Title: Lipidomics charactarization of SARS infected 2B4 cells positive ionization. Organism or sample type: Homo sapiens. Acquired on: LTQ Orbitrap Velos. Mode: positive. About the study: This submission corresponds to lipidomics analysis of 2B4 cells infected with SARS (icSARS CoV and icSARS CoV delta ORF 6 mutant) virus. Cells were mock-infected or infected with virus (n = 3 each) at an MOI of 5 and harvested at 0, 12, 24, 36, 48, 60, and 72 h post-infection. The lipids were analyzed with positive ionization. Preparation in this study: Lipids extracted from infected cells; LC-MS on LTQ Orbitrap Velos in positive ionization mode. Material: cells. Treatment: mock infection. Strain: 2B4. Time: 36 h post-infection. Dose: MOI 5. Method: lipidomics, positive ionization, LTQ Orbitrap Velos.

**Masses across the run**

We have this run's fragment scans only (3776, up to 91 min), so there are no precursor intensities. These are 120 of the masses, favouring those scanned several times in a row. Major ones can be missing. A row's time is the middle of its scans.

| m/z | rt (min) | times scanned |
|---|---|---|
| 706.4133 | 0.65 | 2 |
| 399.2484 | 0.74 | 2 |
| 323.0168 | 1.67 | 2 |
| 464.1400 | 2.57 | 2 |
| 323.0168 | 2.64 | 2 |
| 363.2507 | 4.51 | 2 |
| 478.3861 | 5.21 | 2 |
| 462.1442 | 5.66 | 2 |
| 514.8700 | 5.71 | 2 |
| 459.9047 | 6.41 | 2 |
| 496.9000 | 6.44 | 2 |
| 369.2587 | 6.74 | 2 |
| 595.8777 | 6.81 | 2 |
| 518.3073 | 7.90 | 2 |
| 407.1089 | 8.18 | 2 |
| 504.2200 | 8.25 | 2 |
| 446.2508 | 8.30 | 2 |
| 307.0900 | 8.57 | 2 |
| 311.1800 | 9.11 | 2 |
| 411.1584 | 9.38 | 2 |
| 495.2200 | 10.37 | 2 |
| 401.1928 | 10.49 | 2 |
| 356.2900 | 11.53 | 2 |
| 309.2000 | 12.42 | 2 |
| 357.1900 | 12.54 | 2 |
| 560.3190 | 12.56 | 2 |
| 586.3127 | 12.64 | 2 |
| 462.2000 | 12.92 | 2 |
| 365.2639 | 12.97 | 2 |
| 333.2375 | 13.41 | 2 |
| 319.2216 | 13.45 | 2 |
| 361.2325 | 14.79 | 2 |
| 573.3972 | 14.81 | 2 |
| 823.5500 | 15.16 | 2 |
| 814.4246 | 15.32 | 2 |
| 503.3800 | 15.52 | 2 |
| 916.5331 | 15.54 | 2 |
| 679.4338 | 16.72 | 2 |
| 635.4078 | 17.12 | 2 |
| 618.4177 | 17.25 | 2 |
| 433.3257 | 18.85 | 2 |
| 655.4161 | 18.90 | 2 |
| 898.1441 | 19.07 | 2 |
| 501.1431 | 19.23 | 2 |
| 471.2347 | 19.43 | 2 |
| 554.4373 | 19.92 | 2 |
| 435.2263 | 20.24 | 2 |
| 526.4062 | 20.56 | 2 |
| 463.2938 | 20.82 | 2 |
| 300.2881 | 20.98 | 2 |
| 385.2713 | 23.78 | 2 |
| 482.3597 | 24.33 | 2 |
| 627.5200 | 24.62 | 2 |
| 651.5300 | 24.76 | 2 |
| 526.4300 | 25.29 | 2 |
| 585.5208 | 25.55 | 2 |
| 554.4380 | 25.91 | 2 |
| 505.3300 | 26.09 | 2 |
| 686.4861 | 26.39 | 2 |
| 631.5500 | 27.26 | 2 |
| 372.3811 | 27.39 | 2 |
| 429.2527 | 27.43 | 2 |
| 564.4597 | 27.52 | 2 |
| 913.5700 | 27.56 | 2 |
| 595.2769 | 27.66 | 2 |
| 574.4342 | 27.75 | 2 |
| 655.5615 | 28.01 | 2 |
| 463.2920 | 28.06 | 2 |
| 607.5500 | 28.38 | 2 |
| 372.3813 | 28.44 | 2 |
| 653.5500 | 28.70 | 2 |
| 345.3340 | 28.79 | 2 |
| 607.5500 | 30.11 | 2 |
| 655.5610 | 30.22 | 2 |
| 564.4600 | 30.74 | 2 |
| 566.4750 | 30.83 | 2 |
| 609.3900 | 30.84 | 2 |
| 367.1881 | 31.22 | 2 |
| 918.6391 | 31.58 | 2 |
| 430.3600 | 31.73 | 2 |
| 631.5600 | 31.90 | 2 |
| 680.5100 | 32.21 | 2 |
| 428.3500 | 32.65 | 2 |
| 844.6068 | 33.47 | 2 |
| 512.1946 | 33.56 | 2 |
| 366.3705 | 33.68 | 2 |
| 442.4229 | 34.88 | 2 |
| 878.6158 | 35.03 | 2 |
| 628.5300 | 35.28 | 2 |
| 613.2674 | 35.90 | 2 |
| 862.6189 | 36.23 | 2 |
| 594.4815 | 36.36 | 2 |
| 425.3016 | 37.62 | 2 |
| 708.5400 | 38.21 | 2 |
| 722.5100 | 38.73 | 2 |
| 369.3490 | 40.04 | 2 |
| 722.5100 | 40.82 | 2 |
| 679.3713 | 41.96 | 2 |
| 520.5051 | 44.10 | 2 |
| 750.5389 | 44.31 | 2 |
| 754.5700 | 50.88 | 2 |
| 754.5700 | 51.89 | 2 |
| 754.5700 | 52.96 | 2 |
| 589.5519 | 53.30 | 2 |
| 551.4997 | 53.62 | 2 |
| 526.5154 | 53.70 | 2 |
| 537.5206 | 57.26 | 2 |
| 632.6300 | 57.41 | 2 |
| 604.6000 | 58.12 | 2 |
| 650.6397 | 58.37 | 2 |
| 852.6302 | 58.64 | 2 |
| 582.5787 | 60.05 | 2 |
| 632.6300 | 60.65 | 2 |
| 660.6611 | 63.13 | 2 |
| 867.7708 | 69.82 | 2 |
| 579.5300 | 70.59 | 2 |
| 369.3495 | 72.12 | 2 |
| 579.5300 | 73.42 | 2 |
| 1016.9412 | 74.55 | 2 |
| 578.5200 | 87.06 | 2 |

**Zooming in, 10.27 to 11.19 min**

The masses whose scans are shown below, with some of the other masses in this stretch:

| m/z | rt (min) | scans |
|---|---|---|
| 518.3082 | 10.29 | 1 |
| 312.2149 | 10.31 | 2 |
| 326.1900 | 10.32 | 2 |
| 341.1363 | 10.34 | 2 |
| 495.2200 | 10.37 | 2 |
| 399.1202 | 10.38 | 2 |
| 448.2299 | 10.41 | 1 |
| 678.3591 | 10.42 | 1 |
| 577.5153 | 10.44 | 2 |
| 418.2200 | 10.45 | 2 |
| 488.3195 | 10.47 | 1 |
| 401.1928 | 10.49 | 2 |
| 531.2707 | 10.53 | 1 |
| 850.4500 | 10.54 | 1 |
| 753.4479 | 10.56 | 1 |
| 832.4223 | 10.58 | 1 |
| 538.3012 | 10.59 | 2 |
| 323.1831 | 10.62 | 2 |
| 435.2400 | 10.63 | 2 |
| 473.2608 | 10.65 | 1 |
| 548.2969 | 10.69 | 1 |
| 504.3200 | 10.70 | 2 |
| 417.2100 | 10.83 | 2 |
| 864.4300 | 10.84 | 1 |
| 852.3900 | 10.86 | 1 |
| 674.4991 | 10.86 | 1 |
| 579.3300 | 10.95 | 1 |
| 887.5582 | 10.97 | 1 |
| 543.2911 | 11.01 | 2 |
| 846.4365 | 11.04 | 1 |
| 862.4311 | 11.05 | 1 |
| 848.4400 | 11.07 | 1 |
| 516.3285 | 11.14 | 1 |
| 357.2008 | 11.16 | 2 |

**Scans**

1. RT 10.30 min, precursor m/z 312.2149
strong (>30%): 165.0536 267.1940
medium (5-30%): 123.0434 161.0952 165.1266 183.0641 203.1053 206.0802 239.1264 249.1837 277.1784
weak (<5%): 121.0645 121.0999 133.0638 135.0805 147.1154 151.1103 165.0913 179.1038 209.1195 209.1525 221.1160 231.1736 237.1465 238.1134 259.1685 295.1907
Ion C17H30NO4+, likely [M+NH4]+ of C17H26O4; structure open.
Peaks: m/z 123.0434 C7H7O2+ | m/z 161.0952 C11H13O+ | m/z 165.0536 C9H9O3+ | m/z 165.1266 C11H17O+ | m/z 183.0641 C9H11O4+ | m/z 239.1264 C13H19O4+ loss of C4H11N | m/z 249.1837 C16H25O2+ loss of CH5NO2 | m/z 259.1685 C17H23O2+ loss of 2 H2O + NH3 | m/z 267.1940 C16H27O3+ loss of CH3NO | m/z 277.1784 C17H25O3+ loss of H2O + NH3

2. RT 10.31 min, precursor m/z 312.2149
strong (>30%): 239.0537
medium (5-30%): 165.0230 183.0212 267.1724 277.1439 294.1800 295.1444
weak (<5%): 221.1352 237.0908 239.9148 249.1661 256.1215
Ion formula C17H30NO4+; adduct and structure open. A better scan would help confirm this. Much of the strong signal is not assigned to this ion.

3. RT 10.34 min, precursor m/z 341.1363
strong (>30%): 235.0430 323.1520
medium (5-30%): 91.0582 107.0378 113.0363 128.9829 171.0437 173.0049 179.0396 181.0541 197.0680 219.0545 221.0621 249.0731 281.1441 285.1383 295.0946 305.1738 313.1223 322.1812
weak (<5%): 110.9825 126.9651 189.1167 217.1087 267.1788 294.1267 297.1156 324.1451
Ion formula C20H21O5+; adduct and structure open. A better scan would help confirm this. Much of the strong signal is not assigned to this ion.

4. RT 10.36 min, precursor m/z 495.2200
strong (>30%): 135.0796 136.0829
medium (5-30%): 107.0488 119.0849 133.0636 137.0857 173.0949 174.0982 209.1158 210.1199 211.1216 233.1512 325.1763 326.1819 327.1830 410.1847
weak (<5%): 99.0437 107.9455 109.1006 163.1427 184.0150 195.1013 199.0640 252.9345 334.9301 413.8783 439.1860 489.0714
By mass alone: 135.0796 C9H11O+, 119.0849 C9H11+, 107.0488 C7H7O+.

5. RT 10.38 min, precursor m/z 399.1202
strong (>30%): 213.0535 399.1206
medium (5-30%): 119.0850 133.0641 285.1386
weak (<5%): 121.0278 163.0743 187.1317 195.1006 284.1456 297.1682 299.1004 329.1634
Ion formula probably C25H19O5+.
Peaks: m/z 119.0850 C9H11+ | m/z 133.0641 C9H9O+ | m/z 213.0535 C13H9O3+ | m/z 399.1206 precursor
Chance of each structure for C25H18O5 [M+H]+: bis[4-(4-hydroxyphenoxy)phenyl]methanone, O=C(c1ccc(Oc2ccc(O)cc2)cc1)c1ccc(Oc2ccc(O)cc2)cc1: 0.24 | bis[4-hydroxy-2-(4-hydroxyphenyl)phenyl]methanone, O=C(c1ccc(O)cc1-c1ccc(O)cc1)c1ccc(O)cc1-c1ccc(O)cc1: 0.09 | bis[4-(3-hydroxyphenoxy)phenyl]methanone, O=C(c1ccc(Oc2cccc(O)c2)cc1)c1ccc(Oc2cccc(O)c2)cc1: 0.07 | bis[4-(2-hydroxyphenoxy)phenyl]methanone, O=C(c1ccc(Oc2ccccc2O)cc1)c1ccc(Oc2ccccc2O)cc1: 0.05 | bis[3-hydroxy-2-(4-hydroxyphenyl)phenyl]methanone, O=C(c1cccc(O)c1-c1ccc(O)cc1)c1cccc(O)c1-c1ccc(O)cc1: 0.04 | other: 0.51

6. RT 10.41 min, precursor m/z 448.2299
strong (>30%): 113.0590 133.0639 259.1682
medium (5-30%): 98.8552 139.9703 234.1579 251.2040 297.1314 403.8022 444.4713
Ion formula probably C24H34NO7+. Another ion of the same compound would help confirm this.
Peaks: m/z 113.0590 C6H9O2+ | m/z 133.0639 C9H9O+ | m/z 259.1682 C17H23O2+ | m/z 297.1314 C15H21O6+

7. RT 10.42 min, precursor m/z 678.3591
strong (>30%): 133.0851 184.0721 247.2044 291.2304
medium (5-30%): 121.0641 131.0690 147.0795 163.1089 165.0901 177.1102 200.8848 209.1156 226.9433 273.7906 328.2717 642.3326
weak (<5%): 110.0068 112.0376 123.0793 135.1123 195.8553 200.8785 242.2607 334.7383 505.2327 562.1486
By mass alone: 133.0851 C6H13O3+, 121.0641 C8H9O+. Commonly read as 133.0851 (polyethylene glycol unit), though other structures fit.

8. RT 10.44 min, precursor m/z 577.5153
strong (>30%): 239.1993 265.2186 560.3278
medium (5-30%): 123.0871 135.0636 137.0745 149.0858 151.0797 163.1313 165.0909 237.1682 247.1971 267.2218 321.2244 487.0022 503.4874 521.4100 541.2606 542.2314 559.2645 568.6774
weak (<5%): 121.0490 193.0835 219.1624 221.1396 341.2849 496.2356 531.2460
Ion formula C37H69O4+; adduct and structure open. A better scan would help confirm this.

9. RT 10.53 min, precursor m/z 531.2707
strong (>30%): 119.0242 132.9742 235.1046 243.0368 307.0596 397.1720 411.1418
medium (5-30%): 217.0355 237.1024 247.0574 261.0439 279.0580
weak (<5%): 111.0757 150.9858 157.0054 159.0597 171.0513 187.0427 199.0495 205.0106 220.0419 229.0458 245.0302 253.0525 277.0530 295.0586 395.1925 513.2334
Ion formula probably C33H39O6+. Another ion of the same compound would help confirm this. Much of the strong signal is not assigned to this ion.

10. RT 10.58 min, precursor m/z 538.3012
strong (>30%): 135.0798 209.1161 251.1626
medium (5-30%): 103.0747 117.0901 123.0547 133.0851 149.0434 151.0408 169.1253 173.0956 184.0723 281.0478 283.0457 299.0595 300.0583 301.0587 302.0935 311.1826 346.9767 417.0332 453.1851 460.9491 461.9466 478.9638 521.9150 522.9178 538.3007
By mass alone: 135.0798 C9H11O+, 133.0851 C6H13O3+, 123.0547 C6H7N2O+, 117.0901 C6H13O2+, 103.0747 C5H11O2+.

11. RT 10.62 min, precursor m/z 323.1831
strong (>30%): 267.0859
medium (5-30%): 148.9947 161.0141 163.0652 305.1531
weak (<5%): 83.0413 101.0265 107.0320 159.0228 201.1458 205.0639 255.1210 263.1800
Ion formula probably C18H27O5+. A better scan would help confirm this. Much of the strong signal is not assigned to this ion.

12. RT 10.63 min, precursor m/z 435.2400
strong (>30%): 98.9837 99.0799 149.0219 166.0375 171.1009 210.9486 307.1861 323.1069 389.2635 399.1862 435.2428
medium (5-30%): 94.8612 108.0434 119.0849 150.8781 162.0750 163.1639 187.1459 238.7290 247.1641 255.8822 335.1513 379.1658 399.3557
By mass alone: 171.1009 C9H15O3+, 119.0849 C9H11+, 99.0799 C6H11O+.

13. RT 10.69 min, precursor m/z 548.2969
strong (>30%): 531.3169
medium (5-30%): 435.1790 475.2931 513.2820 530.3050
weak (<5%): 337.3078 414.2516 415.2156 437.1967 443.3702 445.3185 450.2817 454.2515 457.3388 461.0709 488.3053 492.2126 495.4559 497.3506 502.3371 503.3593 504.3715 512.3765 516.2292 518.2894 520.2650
Ion formula probably C33H42NO6+. A better scan would help confirm this. Much of the strong signal is not assigned to this ion.

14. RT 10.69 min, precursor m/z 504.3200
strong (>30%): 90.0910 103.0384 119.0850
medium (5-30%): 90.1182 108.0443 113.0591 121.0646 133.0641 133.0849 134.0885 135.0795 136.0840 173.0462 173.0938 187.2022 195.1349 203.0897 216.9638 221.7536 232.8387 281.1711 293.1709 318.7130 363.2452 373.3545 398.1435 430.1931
By mass alone: 135.0795 C9H11O+, 133.0849 C6H13O3+, 121.0646 C8H9O+, 119.0850 C9H11+, 113.0591 C6H9O2+, 108.0443 C6H6NO+, 103.0384 C4H7O3+, 90.0910 C4H12NO+. Commonly read as 133.0849 (polyethylene glycol unit), though other structures fit.

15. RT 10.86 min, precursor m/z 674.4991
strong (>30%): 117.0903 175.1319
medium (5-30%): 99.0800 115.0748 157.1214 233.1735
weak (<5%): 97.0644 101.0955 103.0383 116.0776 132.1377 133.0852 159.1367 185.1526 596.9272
Likely PPG (11), CC(O)COC(C)COC(C)COC(C)COC(C)COC(C)COC(C)COC(C)COC(C)COC(C)COC(C)CO (C33H68O12, [M+NH4]+).
Peaks: m/z 97.0644 C6H9O+ | m/z 99.0800 C6H11O+ | m/z 115.0748 C6H11O2+ | m/z 117.0903 C6H13O2+ | m/z 157.1214 C9H17O2+ | m/z 175.1319 C9H19O3+ | m/z 185.1526 C11H21O2+ | m/z 233.1735 C12H25O4+
Chance of each structure for C33H68O12 [M+NH4]+: PPG (11), CC(O)COC(C)COC(C)COC(C)COC(C)COC(C)COC(C)COC(C)COC(C)COC(C)COC(C)CO: 0.71 | other: 0.29

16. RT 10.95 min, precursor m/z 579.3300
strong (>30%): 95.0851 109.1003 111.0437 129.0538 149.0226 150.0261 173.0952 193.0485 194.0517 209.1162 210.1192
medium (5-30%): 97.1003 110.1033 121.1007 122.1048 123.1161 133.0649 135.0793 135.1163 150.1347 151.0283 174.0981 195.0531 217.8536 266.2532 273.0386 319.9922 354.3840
By mass alone: 135.1163 C10H15+, 129.0538 C6H9O3+, 123.1161 C9H15+, 121.1007 C9H13+, 111.0437 C6H7O2+, 109.1003 C8H13+, 97.1003 C7H13+, 95.0851 C7H11+.

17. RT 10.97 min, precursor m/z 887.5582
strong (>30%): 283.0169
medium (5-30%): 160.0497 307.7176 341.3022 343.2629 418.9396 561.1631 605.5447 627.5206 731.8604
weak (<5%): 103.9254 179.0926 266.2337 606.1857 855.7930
Ion C45H85NaO13P+, likely [M+Na]+ of C45H85O13P; structure open.
Peaks: m/z 283.0169 C6H13NaO9P+ | m/z 341.3022 C21H41O3+ | m/z 605.5447 C37H74NaO4+

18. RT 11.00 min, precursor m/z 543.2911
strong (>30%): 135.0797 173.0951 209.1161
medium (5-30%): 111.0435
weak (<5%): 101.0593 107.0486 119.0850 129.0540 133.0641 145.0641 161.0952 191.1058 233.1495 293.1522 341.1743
Ion formula probably C31H43O8+.
Peaks: m/z 111.0435 C6H7O2+ | m/z 129.0540 C6H9O3+ | m/z 135.0797 C9H11O+ | m/z 173.0951 C12H13O+ | m/z 209.1161 C12H17O3+

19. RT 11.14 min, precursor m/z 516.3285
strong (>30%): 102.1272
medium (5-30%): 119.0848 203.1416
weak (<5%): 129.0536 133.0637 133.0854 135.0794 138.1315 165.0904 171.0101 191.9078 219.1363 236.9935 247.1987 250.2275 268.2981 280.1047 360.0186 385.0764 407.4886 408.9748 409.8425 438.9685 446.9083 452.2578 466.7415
By mass alone: 119.0848 C9H11+, 102.1272 C6H16N+.

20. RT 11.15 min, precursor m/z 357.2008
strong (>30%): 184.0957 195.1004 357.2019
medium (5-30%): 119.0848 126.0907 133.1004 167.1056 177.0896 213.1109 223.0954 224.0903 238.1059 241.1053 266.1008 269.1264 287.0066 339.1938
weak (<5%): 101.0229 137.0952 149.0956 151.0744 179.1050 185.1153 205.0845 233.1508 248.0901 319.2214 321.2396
Tentative formulas, best first: C17H29N2O6+ 0.52. Top candidate: [M+H]+ of C17H28N2O6. If C17H29N2O6+: assigned product ions: 269.1264 C16H17N2O2+, 241.1053 C12H17O5+, 238.1059 C12H16NO4+, 224.0903 C11H14NO4+, 223.0954 C12H15O4+, 213.1109 C11H17O4+, 195.1004 C11H15O3+, 184.0957 C9H14NO3+, 179.1050 C11H15O2+, 177.0896 C11H13O2+, 167.1056 C10H15O2+, 133.1004 C10H13+, 126.0907 C7H12NO+, 119.0848 C9H11+, 101.0229 C4H5O3+.

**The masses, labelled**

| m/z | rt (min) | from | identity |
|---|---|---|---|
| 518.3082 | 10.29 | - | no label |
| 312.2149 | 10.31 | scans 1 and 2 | probably C17H26O4 [M+NH4]+ |
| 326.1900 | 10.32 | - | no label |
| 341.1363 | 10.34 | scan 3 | probably C20H21O5+ (the spectrum may be mixed) |
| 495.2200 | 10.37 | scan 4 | no label |
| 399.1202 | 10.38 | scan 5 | tentatively C25H19O5+ |
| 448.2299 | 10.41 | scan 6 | tentatively C24H34NO7+ |
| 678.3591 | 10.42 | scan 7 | no label |
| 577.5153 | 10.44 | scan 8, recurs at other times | probably C37H69O4+ (perhaps background, or a peak's tail) |
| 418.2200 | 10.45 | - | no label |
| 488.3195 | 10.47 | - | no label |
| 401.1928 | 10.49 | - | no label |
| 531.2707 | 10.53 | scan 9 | tentatively C33H39O6+ (the spectrum may be mixed) |
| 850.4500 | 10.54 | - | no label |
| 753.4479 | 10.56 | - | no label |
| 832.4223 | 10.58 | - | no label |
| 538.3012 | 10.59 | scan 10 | no label |
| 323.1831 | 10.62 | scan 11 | tentatively C18H27O5+ (the spectrum may be mixed) |
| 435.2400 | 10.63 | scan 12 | no label |
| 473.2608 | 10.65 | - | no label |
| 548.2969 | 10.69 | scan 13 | tentatively C33H42NO6+ (the spectrum may be mixed) |
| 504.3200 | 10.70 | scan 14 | no label |
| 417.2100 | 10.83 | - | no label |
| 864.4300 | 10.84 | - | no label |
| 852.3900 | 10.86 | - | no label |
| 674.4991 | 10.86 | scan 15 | likely PPG (11), C33H68O12 [M+NH4]+, usually a lab contaminant |
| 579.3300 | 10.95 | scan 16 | no label |
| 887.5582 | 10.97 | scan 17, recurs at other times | probably C45H85O13P [M+Na]+ (perhaps background, or a peak's tail) |
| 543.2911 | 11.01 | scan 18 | tentatively C31H43O8+ |
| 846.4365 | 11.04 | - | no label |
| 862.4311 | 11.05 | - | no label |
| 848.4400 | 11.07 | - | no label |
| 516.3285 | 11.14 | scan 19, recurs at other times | no label (perhaps background, or a peak's tail) |
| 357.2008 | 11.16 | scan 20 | no label |